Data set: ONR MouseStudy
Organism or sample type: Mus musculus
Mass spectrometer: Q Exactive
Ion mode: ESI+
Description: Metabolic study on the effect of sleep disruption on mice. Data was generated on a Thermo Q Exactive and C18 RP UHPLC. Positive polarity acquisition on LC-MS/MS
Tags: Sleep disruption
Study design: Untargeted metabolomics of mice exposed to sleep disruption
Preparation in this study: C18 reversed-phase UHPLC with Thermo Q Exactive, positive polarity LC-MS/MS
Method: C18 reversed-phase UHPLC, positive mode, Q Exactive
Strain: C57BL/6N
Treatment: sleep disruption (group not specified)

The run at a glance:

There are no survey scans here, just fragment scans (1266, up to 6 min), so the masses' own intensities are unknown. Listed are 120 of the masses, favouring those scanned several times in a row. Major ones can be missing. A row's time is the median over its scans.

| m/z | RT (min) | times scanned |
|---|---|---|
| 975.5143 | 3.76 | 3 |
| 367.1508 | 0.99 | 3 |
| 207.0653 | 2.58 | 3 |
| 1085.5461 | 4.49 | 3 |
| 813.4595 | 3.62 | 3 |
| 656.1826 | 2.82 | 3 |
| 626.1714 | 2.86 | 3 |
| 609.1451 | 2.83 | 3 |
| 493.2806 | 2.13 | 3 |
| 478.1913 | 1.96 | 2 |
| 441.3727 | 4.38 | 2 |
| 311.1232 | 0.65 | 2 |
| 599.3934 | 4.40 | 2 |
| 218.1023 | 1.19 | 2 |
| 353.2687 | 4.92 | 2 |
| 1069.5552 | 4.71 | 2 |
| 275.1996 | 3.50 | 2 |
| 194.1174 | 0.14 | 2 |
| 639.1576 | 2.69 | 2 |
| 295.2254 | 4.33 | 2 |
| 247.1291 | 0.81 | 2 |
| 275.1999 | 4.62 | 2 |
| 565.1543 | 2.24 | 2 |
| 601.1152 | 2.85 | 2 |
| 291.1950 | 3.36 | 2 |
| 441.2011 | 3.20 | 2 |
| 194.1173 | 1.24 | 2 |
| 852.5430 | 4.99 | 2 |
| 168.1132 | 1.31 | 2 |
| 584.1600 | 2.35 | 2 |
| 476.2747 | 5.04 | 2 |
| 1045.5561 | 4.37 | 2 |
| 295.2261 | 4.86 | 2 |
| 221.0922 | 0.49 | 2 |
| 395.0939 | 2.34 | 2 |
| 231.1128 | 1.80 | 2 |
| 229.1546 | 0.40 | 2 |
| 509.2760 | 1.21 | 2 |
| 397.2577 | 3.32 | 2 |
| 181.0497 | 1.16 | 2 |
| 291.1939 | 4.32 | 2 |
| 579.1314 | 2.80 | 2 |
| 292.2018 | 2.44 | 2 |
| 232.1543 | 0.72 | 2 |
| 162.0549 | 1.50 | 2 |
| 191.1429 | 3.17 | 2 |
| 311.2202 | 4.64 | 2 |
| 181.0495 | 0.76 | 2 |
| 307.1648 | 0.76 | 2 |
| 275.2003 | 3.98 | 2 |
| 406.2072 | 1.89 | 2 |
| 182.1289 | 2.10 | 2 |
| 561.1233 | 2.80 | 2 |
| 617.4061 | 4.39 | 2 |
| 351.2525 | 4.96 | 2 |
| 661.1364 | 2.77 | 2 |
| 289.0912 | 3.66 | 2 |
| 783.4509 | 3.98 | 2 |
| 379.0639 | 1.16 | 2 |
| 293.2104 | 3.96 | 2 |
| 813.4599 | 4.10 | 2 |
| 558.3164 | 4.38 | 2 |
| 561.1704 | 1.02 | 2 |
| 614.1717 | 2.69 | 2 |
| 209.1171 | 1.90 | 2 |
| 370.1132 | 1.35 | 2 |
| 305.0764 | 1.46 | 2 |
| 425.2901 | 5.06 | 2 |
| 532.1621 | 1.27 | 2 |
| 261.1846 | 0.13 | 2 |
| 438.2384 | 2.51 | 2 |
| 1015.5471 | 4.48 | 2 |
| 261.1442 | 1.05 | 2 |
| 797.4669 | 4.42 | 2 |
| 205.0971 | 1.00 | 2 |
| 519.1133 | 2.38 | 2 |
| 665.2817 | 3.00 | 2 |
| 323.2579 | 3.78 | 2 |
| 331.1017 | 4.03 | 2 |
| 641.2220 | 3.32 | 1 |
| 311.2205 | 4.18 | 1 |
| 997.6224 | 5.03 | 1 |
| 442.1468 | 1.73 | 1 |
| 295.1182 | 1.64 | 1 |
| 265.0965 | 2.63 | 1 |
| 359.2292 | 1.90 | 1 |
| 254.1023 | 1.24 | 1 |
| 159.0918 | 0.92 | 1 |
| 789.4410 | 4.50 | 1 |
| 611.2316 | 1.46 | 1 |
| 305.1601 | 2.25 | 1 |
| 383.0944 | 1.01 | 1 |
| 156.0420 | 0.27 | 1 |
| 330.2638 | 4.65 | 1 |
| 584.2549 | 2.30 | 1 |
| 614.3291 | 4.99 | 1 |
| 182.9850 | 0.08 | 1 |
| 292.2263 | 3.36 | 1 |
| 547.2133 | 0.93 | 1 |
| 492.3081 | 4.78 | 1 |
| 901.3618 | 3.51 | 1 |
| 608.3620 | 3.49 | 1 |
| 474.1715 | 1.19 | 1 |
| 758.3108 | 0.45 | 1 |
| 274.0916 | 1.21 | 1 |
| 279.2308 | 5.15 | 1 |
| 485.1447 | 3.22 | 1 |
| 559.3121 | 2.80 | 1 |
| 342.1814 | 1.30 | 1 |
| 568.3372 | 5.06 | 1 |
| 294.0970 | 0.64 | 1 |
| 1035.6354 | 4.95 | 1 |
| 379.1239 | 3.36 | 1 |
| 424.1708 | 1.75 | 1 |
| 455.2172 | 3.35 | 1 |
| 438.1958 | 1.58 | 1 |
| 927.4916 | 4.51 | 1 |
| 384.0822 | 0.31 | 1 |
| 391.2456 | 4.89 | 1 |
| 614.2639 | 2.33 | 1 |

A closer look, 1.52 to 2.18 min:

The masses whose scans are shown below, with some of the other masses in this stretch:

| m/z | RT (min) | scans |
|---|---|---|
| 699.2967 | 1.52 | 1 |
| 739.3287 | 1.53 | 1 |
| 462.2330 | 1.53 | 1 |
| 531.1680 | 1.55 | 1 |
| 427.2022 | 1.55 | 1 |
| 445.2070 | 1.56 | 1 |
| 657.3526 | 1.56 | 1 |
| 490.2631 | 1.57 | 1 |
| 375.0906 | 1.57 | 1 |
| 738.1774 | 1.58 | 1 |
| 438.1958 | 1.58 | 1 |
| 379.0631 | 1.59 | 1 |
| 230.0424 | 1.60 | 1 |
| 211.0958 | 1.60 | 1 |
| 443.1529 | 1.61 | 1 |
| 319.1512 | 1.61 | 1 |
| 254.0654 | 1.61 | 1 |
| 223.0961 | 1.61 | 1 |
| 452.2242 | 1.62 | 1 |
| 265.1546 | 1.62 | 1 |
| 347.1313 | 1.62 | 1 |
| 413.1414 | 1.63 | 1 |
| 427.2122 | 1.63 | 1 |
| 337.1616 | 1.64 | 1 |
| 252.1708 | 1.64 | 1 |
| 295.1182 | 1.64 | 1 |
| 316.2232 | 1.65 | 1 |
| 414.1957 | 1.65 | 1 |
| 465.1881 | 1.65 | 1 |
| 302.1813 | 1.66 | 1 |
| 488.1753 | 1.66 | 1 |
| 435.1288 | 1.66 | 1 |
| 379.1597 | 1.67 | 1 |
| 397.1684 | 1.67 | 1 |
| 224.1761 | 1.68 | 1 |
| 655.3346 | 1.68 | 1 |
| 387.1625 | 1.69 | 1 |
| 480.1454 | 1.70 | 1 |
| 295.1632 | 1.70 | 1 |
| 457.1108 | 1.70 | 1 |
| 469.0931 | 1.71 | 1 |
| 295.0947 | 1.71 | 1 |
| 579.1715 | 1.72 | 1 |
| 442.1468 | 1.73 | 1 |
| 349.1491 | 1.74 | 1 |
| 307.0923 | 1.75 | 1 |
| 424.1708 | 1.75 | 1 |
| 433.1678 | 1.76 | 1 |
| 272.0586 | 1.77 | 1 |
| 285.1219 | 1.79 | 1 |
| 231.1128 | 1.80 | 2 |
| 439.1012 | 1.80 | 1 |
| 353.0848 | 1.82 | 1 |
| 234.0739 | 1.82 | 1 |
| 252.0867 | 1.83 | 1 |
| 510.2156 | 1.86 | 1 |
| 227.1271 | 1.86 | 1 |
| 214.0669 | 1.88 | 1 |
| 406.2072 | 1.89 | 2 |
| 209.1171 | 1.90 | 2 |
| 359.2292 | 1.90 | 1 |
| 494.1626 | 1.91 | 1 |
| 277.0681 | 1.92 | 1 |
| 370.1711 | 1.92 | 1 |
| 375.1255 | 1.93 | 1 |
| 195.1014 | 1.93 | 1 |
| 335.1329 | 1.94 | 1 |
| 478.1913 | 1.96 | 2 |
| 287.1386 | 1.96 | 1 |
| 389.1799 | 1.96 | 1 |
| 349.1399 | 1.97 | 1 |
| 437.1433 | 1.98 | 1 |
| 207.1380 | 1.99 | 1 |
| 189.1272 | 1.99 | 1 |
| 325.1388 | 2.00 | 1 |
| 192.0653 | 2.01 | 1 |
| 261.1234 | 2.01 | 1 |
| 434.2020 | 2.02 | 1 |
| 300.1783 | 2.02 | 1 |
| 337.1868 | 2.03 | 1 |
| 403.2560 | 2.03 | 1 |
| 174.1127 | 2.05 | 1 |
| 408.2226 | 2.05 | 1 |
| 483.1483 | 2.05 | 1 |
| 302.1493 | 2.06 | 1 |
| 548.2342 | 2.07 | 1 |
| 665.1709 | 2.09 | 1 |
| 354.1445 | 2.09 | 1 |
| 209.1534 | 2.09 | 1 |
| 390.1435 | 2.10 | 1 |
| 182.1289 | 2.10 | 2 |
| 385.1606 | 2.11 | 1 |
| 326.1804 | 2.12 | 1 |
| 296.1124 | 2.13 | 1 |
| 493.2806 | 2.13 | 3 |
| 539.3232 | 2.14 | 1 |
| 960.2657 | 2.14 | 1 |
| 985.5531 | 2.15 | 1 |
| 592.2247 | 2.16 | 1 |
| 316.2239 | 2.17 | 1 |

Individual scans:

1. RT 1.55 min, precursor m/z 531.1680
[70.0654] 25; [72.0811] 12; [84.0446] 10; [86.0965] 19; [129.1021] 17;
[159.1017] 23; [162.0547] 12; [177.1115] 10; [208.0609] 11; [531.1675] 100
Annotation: C22H28N4NaO10+; most likely C22H28N4O10 as [M+Na]+. No structure assigned. This ion alone may not settle the call. Confidence 0.79.
Assigned peaks:
70.0654 C4H8N+
72.0811 C4H10N+
84.0446 C4H6NO+
86.0965 C5H12N+
129.1021 C6H13N2O+
159.1017 C8H15O3+
162.0547 C9H8NO2+
208.0609 C10H10NO4+
531.1675 C22H28N4NaO10+ precursor

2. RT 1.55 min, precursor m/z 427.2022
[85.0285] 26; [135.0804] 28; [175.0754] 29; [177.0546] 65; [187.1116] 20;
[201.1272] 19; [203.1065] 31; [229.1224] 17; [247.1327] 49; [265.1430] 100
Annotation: By mass alone: 85.0285 C4H5O2+.

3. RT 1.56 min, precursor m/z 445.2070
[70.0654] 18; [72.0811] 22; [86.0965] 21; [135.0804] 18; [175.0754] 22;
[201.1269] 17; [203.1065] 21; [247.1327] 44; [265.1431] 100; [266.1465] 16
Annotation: Ranked ion formulas (unconfirmed): C22H29N4O6+ 0.14. Neutral losses: C6H12O6 to 265.1431. By mass alone: 86.0965 C5H12N+, 72.0811 C4H10N+, 70.0654 C4H8N+.

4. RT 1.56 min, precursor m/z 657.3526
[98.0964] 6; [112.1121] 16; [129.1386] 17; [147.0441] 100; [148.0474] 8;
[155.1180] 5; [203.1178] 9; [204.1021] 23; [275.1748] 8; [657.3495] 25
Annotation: Tentative composition C34H49N4O9+. Confidence 0.74.
Assigned peaks:
98.0964 C6H12N+
112.1121 C7H14N+
129.1386 C7H17N2+
147.0441 C9H7O2+
155.1180 C8H15N2O+
203.1178 C12H15N2O+
204.1021 C12H14NO2+
275.1748 C16H23N2O2+
657.3495 C34H49N4O9+ precursor
Possible structures for C34H48N4O9 [M+H]+ (probability):
11% O=C1CC(c2ccc(O)cc2)NCCCNCCCCN(C(=O)C=Cc2ccc(OC3OC(CO)C(O)C(O)C3O)cc2)CCCN1 (in silico)
3% O=C1CC(c2ccc(OC3OC(CO)C(O)C(O)C3O)cc2)NCCCNCCCCN(C(=O)C=Cc2ccc(O)cc2)CCCN1 (in silico)
86% something else

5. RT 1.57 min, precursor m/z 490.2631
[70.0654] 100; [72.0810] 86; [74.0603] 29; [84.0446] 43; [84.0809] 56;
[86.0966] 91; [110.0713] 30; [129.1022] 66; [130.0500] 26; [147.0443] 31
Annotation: By mass alone: 130.0500 C5H8NO3+, 86.0966 C5H12N+, 84.0809 C5H10N+, 84.0446 C4H6NO+, 74.0603 C3H8NO+, 72.0810 C4H10N+, 70.0654 C4H8N+.

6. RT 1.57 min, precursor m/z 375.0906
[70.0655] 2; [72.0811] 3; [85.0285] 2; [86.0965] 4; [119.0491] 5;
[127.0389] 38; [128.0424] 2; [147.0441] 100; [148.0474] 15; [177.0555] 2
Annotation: Ranked ion formulas (unconfirmed): C14H14F3N4O5+ 0.19.

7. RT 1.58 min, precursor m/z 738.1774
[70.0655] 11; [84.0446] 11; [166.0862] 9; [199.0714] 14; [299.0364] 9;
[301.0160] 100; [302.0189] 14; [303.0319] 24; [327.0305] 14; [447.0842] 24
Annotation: By mass alone: 84.0446 C4H6NO+, 70.0655 C4H8N+.

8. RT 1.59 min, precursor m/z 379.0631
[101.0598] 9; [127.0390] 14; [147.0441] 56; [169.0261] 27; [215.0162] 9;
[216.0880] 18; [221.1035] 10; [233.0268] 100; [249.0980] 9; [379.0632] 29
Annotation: [M+Na]+ of C15H16O10; best candidate, uncertain: Coumaroyl + C6H9O8, O=C(C=Cc1ccc(O)cc1)OC(C(=O)O)C(O)C(O)C(O)C(=O)O. Confidence 0.68.
Assigned peaks:
101.0598 C5H9O2+
127.0390 C6H7O3+
147.0441 C9H7O2+
169.0261 C9H6NaO2+
215.0162 C6H8NaO7+
233.0268 C6H10NaO8+
379.0632 C15H16NaO10+ precursor
Possible structures for C15H16O10 [M+Na]+ (probability):
68% Coumaroyl + C6H9O8, O=C(C=Cc1ccc(O)cc1)OC(C(=O)O)C(O)C(O)C(O)C(=O)O
3% O=C(C=Cc1ccc(O)cc1)OC(C(O)C(=O)O)C(O)C(O)C(=O)O (in silico)
29% something else

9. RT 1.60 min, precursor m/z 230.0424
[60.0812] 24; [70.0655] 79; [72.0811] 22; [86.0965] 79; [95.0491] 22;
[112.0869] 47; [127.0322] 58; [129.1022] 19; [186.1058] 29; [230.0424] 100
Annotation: Tentative composition C10H9NNaO4+. This ion alone may not settle the call. Some main peaks are unassigned, so the spectrum may be mixed.

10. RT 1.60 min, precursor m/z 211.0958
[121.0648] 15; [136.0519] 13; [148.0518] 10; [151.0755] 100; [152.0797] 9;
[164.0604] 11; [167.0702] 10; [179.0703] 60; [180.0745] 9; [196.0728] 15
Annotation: Tentative composition C11H15O4+. Confidence 0.89.
Assigned peaks:
121.0648 C8H9O+
136.0519 C8H8O2+•
151.0755 C9H11O2+
167.0702 C9H11O3+
179.0703 C10H11O3+
196.0728 C10H12O4+•

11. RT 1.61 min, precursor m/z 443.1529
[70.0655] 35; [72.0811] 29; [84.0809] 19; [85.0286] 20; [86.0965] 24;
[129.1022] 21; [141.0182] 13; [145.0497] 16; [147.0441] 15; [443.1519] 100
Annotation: By mass alone: 86.0965 C5H12N+, 85.0286 C4H5O2+, 84.0809 C5H10N+, 72.0811 C4H10N+, 70.0655 C4H8N+.

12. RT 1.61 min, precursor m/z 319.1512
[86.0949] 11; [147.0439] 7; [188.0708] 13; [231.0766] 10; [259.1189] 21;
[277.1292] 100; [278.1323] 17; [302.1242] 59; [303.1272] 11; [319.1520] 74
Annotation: Tentative composition C14H19N6O3+. Confidence 0.77.
Assigned peaks:
147.0439 C9H7O2+
188.0708 C11H10NO2+
231.0766 C12H11N2O3+
259.1189 C13H15N4O2+
277.1292 C13H17N4O3+
302.1242 C14H16N5O3+
319.1520 C14H19N6O3+ precursor

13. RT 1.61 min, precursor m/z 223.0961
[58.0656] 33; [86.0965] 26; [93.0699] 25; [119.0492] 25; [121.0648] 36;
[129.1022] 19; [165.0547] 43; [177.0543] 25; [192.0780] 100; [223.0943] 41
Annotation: Neutral losses: C2H6O to 177.0543. By mass alone: 93.0699 C7H9+, 86.0965 C5H12N+, 58.0656 C3H8N+.

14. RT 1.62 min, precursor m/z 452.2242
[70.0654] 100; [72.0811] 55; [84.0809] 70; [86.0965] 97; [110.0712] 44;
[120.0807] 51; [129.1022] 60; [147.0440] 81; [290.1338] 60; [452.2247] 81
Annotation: By mass alone: 120.0807 C8H10N+, 86.0965 C5H12N+, 84.0809 C5H10N+, 72.0811 C4H10N+, 70.0654 C4H8N+.

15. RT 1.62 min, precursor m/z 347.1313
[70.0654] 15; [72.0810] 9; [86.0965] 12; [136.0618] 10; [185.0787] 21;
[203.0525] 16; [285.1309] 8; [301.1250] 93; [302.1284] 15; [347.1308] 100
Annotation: Neutral losses: CH2O2 to 301.1250, C6H10O5 to 185.0787. By mass alone: 86.0965 C5H12N+, 72.0810 C4H10N+, 70.0654 C4H8N+.

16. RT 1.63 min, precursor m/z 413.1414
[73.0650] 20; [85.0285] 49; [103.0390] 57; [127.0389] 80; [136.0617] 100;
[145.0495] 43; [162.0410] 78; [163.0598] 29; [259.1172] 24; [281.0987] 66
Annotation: [M+H]+ of C15H20N6O8; best candidate, uncertain: N6-Threonylcarbamoyladenosine, CC(O)C(NC(=O)Nc1ncnc2c1ncn2C1OC(CO)C(O)C1O)C(=O)O. Confidence 0.65. Likely class: Purine nucleosides.
Assigned peaks:
73.0650 C4H9O+
85.0285 C4H5O2+
103.0390 C4H7O3+
127.0389 C6H7O3+
136.0617 C5H6N5+
145.0495 C6H9O4+
162.0410 C6H4N5O+
163.0598 C6H11O5+
281.0987 C10H13N6O4+
Possible structures for C15H20N6O8 [M+H]+ (probability):
65% N6-Threonylcarbamoyladenosine, CC(O)C(NC(=O)Nc1ncnc2c1ncn2C1OC(CO)C(O)C1O)C(=O)O
4% CC(O)C(NC(=O)Nc1ncnc2nc[nH]c12)C(=O)OC1OC(CO)C(O)C1O
31% something else

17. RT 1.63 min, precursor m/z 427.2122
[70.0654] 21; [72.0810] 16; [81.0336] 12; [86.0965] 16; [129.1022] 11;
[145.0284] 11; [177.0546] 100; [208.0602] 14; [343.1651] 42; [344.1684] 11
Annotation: By mass alone: 86.0965 C5H12N+, 72.0810 C4H10N+, 70.0654 C4H8N+.

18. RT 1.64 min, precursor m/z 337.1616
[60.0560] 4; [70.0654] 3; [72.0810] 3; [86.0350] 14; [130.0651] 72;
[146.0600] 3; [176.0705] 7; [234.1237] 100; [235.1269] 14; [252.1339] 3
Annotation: Tentative composition C14H21N6O4+. This ion alone may not settle the call. Confidence 0.71.
Assigned peaks:
130.0651 C9H8N+
176.0705 C10H10NO2+
234.1237 C12H16N3O2+

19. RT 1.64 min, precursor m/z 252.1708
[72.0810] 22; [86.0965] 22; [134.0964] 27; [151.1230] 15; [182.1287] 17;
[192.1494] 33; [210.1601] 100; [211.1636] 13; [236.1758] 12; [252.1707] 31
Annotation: C13H22N3O2+; most likely C13H21N3O2 as [M+H]+. No structure assigned. This scan alone may not settle the call. Confidence 0.72.
Assigned peaks:
72.0810 C4H10N+
86.0965 C5H12N+
134.0964 C9H12N+
151.1230 C9H15N2+
182.1287 C9H16N3O+
192.1494 C11H18N3+
210.1601 C11H20N3O+
252.1707 C13H22N3O2+ precursor

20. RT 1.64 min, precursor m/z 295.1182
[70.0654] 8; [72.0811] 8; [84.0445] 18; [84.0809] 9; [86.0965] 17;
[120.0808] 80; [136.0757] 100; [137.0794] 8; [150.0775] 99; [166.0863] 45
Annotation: By mass alone: 120.0808 C8H10N+, 86.0965 C5H12N+, 84.0809 C5H10N+, 84.0445 C4H6NO+, 72.0811 C4H10N+, 70.0654 C4H8N+.

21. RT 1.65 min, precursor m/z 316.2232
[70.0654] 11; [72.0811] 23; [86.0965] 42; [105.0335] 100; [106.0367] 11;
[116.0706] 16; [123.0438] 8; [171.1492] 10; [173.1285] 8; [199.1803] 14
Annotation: C15H30N3O4+; most likely C15H29N3O4 as [M+H]+. No structure assigned. This scan alone may not settle the call. Confidence 0.82.
Assigned peaks:
70.0654 C4H8N+
72.0811 C4H10N+
86.0965 C5H12N+
105.0335 C7H5O+
116.0706 C5H10NO2+
123.0438 C7H7O2+
171.1492 C9H19N2O+
173.1285 C8H17N2O2+
199.1803 C11H23N2O+

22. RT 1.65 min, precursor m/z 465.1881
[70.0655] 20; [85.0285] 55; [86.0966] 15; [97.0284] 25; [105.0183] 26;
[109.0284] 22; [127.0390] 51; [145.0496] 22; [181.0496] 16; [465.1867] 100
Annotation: Ranked ion formulas (unconfirmed): C22H29N2O9+ 0.09. By mass alone: 105.0183 C3H5O4+, 86.0966 C5H12N+, 85.0285 C4H5O2+, 70.0655 C4H8N+.

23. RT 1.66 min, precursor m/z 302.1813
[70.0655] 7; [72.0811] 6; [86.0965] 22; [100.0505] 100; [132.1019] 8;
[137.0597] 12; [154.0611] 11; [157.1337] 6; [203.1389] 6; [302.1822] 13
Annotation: By mass alone: 86.0965 C5H12N+, 72.0811 C4H10N+, 70.0655 C4H8N+.

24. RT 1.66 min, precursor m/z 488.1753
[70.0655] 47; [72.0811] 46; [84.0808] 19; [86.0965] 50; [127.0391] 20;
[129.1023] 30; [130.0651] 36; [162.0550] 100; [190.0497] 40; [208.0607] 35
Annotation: Tentative composition C21H30NO12+. This ion alone may not settle the call. Confidence 0.66.
Assigned peaks:
127.0391 C6H7O3+
162.0550 C9H8NO2+
190.0497 C10H8NO3+
208.0607 C10H10NO4+

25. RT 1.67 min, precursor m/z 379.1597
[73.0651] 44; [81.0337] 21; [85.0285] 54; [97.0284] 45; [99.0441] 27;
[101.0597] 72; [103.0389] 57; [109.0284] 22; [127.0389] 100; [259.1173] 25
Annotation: By mass alone: 103.0389 C4H7O3+, 85.0285 C4H5O2+, 73.0651 C4H9O+.

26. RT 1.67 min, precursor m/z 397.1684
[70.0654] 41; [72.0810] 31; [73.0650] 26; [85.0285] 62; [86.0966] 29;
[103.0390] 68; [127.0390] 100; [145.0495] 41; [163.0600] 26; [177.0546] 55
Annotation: By mass alone: 103.0390 C4H7O3+, 86.0966 C5H12N+, 85.0285 C4H5O2+, 73.0650 C4H9O+, 72.0810 C4H10N+, 70.0654 C4H8N+.

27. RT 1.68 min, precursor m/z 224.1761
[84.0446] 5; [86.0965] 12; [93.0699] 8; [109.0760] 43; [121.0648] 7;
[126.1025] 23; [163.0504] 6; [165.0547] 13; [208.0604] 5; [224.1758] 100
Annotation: Tentative composition C12H22N3O+. This spectrum alone may not be enough to confirm it. Confidence 0.61.
Assigned peaks:
84.0446 C4H6NO+
86.0965 C5H12N+
93.0699 C7H9+
109.0760 C6H9N2+
121.0648 C8H9O+
126.1025 C6H12N3+
224.1758 C12H22N3O+ precursor

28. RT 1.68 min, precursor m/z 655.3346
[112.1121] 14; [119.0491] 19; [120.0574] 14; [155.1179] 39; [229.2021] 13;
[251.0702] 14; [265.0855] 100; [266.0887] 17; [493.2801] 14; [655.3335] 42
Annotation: C34H47N4O9+; most likely C34H46N4O9 as [M+H]+. No structure assigned. Confidence 0.87.
Assigned peaks:
112.1121 C7H14N+
119.0491 C8H7O+
120.0574 C8H8O+•
155.1179 C8H15N2O+
229.2021 C11H25N4O+
251.0702 C16H11O3+
265.0855 C17H13O3+
655.3335 C34H47N4O9+ precursor

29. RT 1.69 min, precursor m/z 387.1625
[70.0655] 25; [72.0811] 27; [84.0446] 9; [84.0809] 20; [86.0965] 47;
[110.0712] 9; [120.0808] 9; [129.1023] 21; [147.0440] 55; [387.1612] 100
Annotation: By mass alone: 120.0808 C8H10N+, 86.0965 C5H12N+, 84.0809 C5H10N+, 84.0446 C4H6NO+, 72.0811 C4H10N+, 70.0655 C4H8N+.

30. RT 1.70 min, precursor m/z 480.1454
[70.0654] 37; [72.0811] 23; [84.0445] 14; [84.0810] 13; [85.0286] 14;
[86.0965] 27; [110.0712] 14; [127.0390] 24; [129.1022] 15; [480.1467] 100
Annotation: Ranked ion formulas (unconfirmed): C17H26N3O13+ 0.15. By mass alone: 86.0965 C5H12N+, 85.0286 C4H5O2+, 84.0810 C5H10N+, 84.0445 C4H6NO+, 72.0811 C4H10N+, 70.0654 C4H8N+.

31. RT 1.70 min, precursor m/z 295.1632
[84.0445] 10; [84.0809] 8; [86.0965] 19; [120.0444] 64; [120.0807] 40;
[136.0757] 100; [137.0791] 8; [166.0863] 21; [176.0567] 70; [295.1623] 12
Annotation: [M+H]+ of C15H22N2O4; a weak lead is H-Tyr-Leu-OH, CC(C)CC(NC(=O)C(N)Cc1ccc(O)cc1)C(=O)O or something close to it. Confidence 0.59. Likely class: Carboxylic acids and derivatives.
Assigned peaks:
84.0445 C4H6NO+
84.0809 C5H10N+
86.0965 C5H12N+
120.0444 C7H6NO+
120.0807 C8H10N+
136.0757 C8H10NO+
166.0863 C9H12NO2+
295.1623 C15H23N2O4+ precursor

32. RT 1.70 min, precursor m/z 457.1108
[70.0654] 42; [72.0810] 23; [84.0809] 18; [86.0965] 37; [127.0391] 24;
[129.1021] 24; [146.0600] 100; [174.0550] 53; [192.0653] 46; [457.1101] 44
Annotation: [M+H]+ of C17H21N4O9P; a weak lead is flavin mononucleotide, Cc1cc2nc3c(O)nc(=O)nc-3n(CC(O)C(O)C(O)COP(=O)(O)O)c2cc1C or something close to it. This scan alone may not settle the call. Confidence 0.57.
Assigned peaks:
70.0654 C4H8N+
72.0810 C4H10N+
84.0809 C5H10N+
86.0965 C5H12N+
127.0391 C6H7O3+
129.1021 C6H13N2O+
146.0600 C9H8NO+
174.0550 C10H8NO2+
192.0653 C10H10NO3+
457.1101 C17H22N4O9P+ precursor
Possible structures for C17H21N4O9P [M+H]+ (probability):
30% flavin mononucleotide, Cc1cc2nc3c(O)nc(=O)nc-3n(CC(O)C(O)C(O)COP(=O)(O)O)c2cc1C
6% Cc1cc2nc3c(=O)[nH]c(=O)nc-3n(CC(O)C(OP(=O)(O)O)C(O)CO)c2cc1C
3% Cc1ccc2c(nc3c(=O)[nH]c(=O)nc-3n2CC(O)C(O)C(O)COP(=O)(O)O)c1C
3% Cc1cc2nc3c(=O)[nH]c(=O)nc-3n(CC(O)C(O)C(CO)OP(=O)(O)O)c2cc1C
58% something else

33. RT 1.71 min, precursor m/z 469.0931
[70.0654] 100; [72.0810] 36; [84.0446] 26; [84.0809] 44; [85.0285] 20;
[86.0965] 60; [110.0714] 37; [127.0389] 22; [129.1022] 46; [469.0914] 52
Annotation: By mass alone: 86.0965 C5H12N+, 85.0285 C4H5O2+, 84.0809 C5H10N+, 84.0446 C4H6NO+, 72.0810 C4H10N+, 70.0654 C4H8N+.

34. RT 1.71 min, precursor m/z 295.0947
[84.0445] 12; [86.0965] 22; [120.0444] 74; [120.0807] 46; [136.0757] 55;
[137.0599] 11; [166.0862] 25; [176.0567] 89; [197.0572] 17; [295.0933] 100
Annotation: [M+H-H2O]+ of C14H12N6O3; best candidate, uncertain: Pteroic acid, Nc1nc(O)c2nc(CNc3ccc(C(=O)O)cc3)cnc2n1. Confidence 0.58.
Assigned peaks:
84.0445 C4H6NO+
120.0444 C7H6NO+
176.0567 C7H6N5O+
197.0572 C9H5N6+
295.0933 C14H11N6O2+ precursor
Possible structures for C14H12N6O3 [M+H-H2O]+ (probability):
58% Pteroic acid, Nc1nc(O)c2nc(CNc3ccc(C(=O)O)cc3)cnc2n1
42% something else

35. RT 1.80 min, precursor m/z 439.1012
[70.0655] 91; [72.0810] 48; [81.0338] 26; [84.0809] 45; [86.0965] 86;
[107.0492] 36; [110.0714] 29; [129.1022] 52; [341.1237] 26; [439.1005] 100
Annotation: C17H20N4O8P+; most likely C17H19N4O8P as [M+H]+. No structure assigned. Confidence 0.72. Likely class: Pteridines and derivatives.
Assigned peaks:
70.0655 C4H8N+
72.0810 C4H10N+
81.0338 C5H5O+
84.0809 C5H10N+
86.0965 C5H12N+
107.0492 C7H7O+
110.0714 C5H8N3+
129.1022 C6H13N2O+
341.1237 C17H17N4O4+
439.1005 C17H20N4O8P+ precursor
Possible structures (probability):
26% Cc1cc2nc3c(O)nc(=O)nc-3n(CC(O)C(O)C3COP(=O)(O)O3)c2cc1C as [M+H]+
4% flavin mononucleotide, Cc1cc2nc3c(O)nc(=O)nc-3n(CC(O)C(O)C(O)COP(=O)(O)O)c2cc1C as [M+H-H2O]+
70% something else

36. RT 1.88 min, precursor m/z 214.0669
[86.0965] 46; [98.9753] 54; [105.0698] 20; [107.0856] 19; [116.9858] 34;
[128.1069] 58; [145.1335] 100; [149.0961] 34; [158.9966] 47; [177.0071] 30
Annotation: By mass alone: 86.0965 C5H12N+.

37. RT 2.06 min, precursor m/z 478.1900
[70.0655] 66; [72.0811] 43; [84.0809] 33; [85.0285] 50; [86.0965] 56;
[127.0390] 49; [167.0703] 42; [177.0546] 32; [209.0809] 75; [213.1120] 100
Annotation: Tentative composition C20H32NO12+. This scan alone may not settle the call. Confidence 0.77.
Assigned peaks:
85.0285 C4H5O2+
127.0390 C6H7O3+
167.0703 C9H11O3+
177.0546 C10H9O3+
209.0809 C11H13O4+
213.1120 C11H17O4+

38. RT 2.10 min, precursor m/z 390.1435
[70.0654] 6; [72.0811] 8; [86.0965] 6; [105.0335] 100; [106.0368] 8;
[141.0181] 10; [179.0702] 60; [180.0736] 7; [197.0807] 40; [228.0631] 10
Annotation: By mass alone: 86.0965 C5H12N+, 72.0811 C4H10N+, 70.0654 C4H8N+.

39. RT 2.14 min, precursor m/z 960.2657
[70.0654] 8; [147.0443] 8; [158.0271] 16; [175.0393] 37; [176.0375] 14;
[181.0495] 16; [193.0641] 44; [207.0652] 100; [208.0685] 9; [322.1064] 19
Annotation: By mass alone: 70.0654 C4H8N+.

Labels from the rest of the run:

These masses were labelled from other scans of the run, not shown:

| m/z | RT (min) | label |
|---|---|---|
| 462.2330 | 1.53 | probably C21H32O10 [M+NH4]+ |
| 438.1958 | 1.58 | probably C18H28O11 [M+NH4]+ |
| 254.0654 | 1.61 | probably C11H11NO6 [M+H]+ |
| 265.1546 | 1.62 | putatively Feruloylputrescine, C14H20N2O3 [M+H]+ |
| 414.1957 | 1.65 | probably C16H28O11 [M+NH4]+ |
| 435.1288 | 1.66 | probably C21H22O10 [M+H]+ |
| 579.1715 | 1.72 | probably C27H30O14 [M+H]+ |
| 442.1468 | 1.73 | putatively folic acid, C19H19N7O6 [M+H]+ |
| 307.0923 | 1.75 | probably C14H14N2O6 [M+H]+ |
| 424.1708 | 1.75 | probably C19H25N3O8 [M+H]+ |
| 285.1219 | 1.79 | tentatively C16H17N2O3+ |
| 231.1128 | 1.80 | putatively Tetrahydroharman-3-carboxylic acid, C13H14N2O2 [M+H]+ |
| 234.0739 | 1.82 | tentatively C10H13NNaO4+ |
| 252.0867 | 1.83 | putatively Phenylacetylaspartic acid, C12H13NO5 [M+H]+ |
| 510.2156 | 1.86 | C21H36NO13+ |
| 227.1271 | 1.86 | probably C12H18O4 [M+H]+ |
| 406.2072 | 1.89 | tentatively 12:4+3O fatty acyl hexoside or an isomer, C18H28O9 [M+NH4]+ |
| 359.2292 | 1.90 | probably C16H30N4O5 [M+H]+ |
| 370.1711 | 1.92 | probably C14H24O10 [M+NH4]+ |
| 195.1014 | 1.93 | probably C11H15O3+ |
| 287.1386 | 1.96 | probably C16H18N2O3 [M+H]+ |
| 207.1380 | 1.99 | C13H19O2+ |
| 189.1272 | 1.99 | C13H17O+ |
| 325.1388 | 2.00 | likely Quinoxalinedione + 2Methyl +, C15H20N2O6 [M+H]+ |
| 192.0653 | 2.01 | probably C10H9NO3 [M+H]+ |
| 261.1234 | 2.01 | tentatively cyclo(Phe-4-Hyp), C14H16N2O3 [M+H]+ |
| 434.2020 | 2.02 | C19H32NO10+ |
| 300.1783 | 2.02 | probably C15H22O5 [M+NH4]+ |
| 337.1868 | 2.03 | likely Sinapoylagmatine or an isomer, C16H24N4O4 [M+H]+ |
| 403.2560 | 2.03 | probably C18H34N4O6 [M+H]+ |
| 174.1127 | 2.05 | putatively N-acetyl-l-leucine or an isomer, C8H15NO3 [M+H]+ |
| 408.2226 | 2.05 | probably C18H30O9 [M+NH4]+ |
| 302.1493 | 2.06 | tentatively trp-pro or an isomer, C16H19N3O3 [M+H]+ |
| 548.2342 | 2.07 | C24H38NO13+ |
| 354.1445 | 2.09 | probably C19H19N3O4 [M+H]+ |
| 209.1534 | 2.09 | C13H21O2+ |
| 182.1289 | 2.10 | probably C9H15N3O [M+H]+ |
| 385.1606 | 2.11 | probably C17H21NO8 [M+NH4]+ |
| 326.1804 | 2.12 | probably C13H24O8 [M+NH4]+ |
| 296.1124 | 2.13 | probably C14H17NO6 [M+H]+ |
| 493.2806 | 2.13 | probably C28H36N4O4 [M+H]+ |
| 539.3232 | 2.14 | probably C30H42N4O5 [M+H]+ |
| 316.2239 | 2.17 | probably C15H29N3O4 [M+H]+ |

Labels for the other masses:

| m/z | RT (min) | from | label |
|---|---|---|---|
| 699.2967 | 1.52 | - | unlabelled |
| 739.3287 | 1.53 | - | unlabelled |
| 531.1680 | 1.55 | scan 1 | probably C22H28N4O10 [M+Na]+ |
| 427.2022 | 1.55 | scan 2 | unlabelled |
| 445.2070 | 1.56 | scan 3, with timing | probably [M+H]+ of the molecule that gives 462.2330 (C21H32O10) |
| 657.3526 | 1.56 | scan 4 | tentatively C34H49N4O9+ |
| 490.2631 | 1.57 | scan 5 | unlabelled |
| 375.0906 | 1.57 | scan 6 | unlabelled |
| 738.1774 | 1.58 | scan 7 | unlabelled |
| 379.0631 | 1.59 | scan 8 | tentatively Coumaroyl + C6H9O8, C15H16O10 [M+Na]+ |
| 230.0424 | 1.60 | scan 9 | tentatively C10H9NNaO4+ (the spectrum may be mixed) |
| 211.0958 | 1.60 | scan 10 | tentatively C11H15O4+ |
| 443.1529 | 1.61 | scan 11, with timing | probably [M+Na]+ of the molecule that gives 438.1958 (C18H28O11) |
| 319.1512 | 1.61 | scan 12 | tentatively C14H19N6O3+ |
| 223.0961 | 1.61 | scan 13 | unlabelled |
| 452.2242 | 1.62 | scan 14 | unlabelled |
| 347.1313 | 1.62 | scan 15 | unlabelled |
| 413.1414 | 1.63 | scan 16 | tentatively N6-Threonylcarbamoyladenosine, C15H20N6O8 [M+H]+ |
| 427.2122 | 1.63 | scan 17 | unlabelled |
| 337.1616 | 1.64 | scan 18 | tentatively C14H21N6O4+ |
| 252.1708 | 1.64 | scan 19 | probably C13H21N3O2 [M+H]+ |
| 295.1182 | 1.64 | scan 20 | unlabelled |
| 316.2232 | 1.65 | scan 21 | probably C15H29N3O4 [M+H]+ |
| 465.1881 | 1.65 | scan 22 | unlabelled |
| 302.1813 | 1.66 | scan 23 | unlabelled |
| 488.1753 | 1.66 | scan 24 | tentatively C21H30NO12+ |
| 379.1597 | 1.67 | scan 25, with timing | probably [M+H-H2O]+ of the molecule that gives 414.1957 (C16H28O11) |
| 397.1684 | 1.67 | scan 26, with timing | probably [M+H]+ of the molecule that gives 414.1957 (C16H28O11) |
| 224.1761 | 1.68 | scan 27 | tentatively C12H22N3O+ |
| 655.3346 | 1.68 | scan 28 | probably C34H46N4O9 [M+H]+ |
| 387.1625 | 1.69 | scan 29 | unlabelled |
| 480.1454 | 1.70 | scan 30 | unlabelled |
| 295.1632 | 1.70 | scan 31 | tentatively H-Tyr-Leu-OH or an isomer, C15H22N2O4 [M+H]+ |
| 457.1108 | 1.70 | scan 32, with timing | tentatively flavin mononucleotide or an isomer, C17H21N4O9P [M+H]+, though it may just be [M+Na]+ of the molecule that gives 435.1288 (C21H22O10) |
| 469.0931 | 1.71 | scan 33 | unlabelled |
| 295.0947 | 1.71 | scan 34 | tentatively Pteroic acid, C14H12N6O3 [M+H-H2O]+ |
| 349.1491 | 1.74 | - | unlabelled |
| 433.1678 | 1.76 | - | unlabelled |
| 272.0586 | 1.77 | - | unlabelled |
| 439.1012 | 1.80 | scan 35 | probably C17H19N4O8P [M+H]+ |
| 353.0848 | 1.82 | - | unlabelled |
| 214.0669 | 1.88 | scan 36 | unlabelled |
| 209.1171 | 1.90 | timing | probably [M+H-H2O]+ of the molecule that gives 227.1271 (C12H18O4) |
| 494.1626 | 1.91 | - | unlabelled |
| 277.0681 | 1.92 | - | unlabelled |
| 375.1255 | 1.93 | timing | probably [M+Na]+ of the molecule that gives 370.1711 (C14H24O10) |
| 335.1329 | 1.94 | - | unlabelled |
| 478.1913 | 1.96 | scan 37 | tentatively C20H32NO12+ |
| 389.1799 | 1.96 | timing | probably [M+H]+ of the molecule that gives 406.2072 (tentatively 12:4+3O fatty acyl hexoside or an isomer) |
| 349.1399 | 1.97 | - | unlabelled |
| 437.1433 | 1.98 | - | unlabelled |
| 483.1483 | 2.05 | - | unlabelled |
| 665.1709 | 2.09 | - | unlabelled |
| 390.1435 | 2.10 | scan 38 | unlabelled |
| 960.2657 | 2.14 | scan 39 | unlabelled |
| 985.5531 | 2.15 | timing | probably [2M+H]+ of the molecule that gives 493.2806 (C28H36N4O4) |
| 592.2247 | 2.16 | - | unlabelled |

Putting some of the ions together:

- At 1.53 min, 2 masses probably come from one molecule, C21H32O10: 462.2330 [M+NH4]+ and 445.2070 [M+H]+.
- At 1.58 min, 2 masses probably come from one molecule, C18H28O11: 438.1958 [M+NH4]+ and 443.1529 [M+Na]+.
- At 1.65 min, 3 masses probably come from one molecule, C16H28O11: 414.1957 [M+NH4]+, 397.1684 [M+H]+ and 379.1597 [M+H-H2O]+.
- At 1.86 min, 2 masses probably come from one molecule, C12H18O4: 227.1271 [M+H]+ and 209.1171 [M+H-H2O]+.
- At 1.89 min, 2 masses probably come from one molecule, tentatively 12:4+3O fatty acyl hexoside or an isomer (C18H28O9): 406.2072 [M+NH4]+ and 389.1799 [M+H]+.
- At 1.92 min, 2 masses probably come from one molecule, C14H24O10: 370.1711 [M+NH4]+ and 375.1255 [M+Na]+.
- At 2.13 min, 2 masses probably come from one molecule, C28H36N4O4: 493.2806 [M+H]+ and 985.5531 [2M+H]+.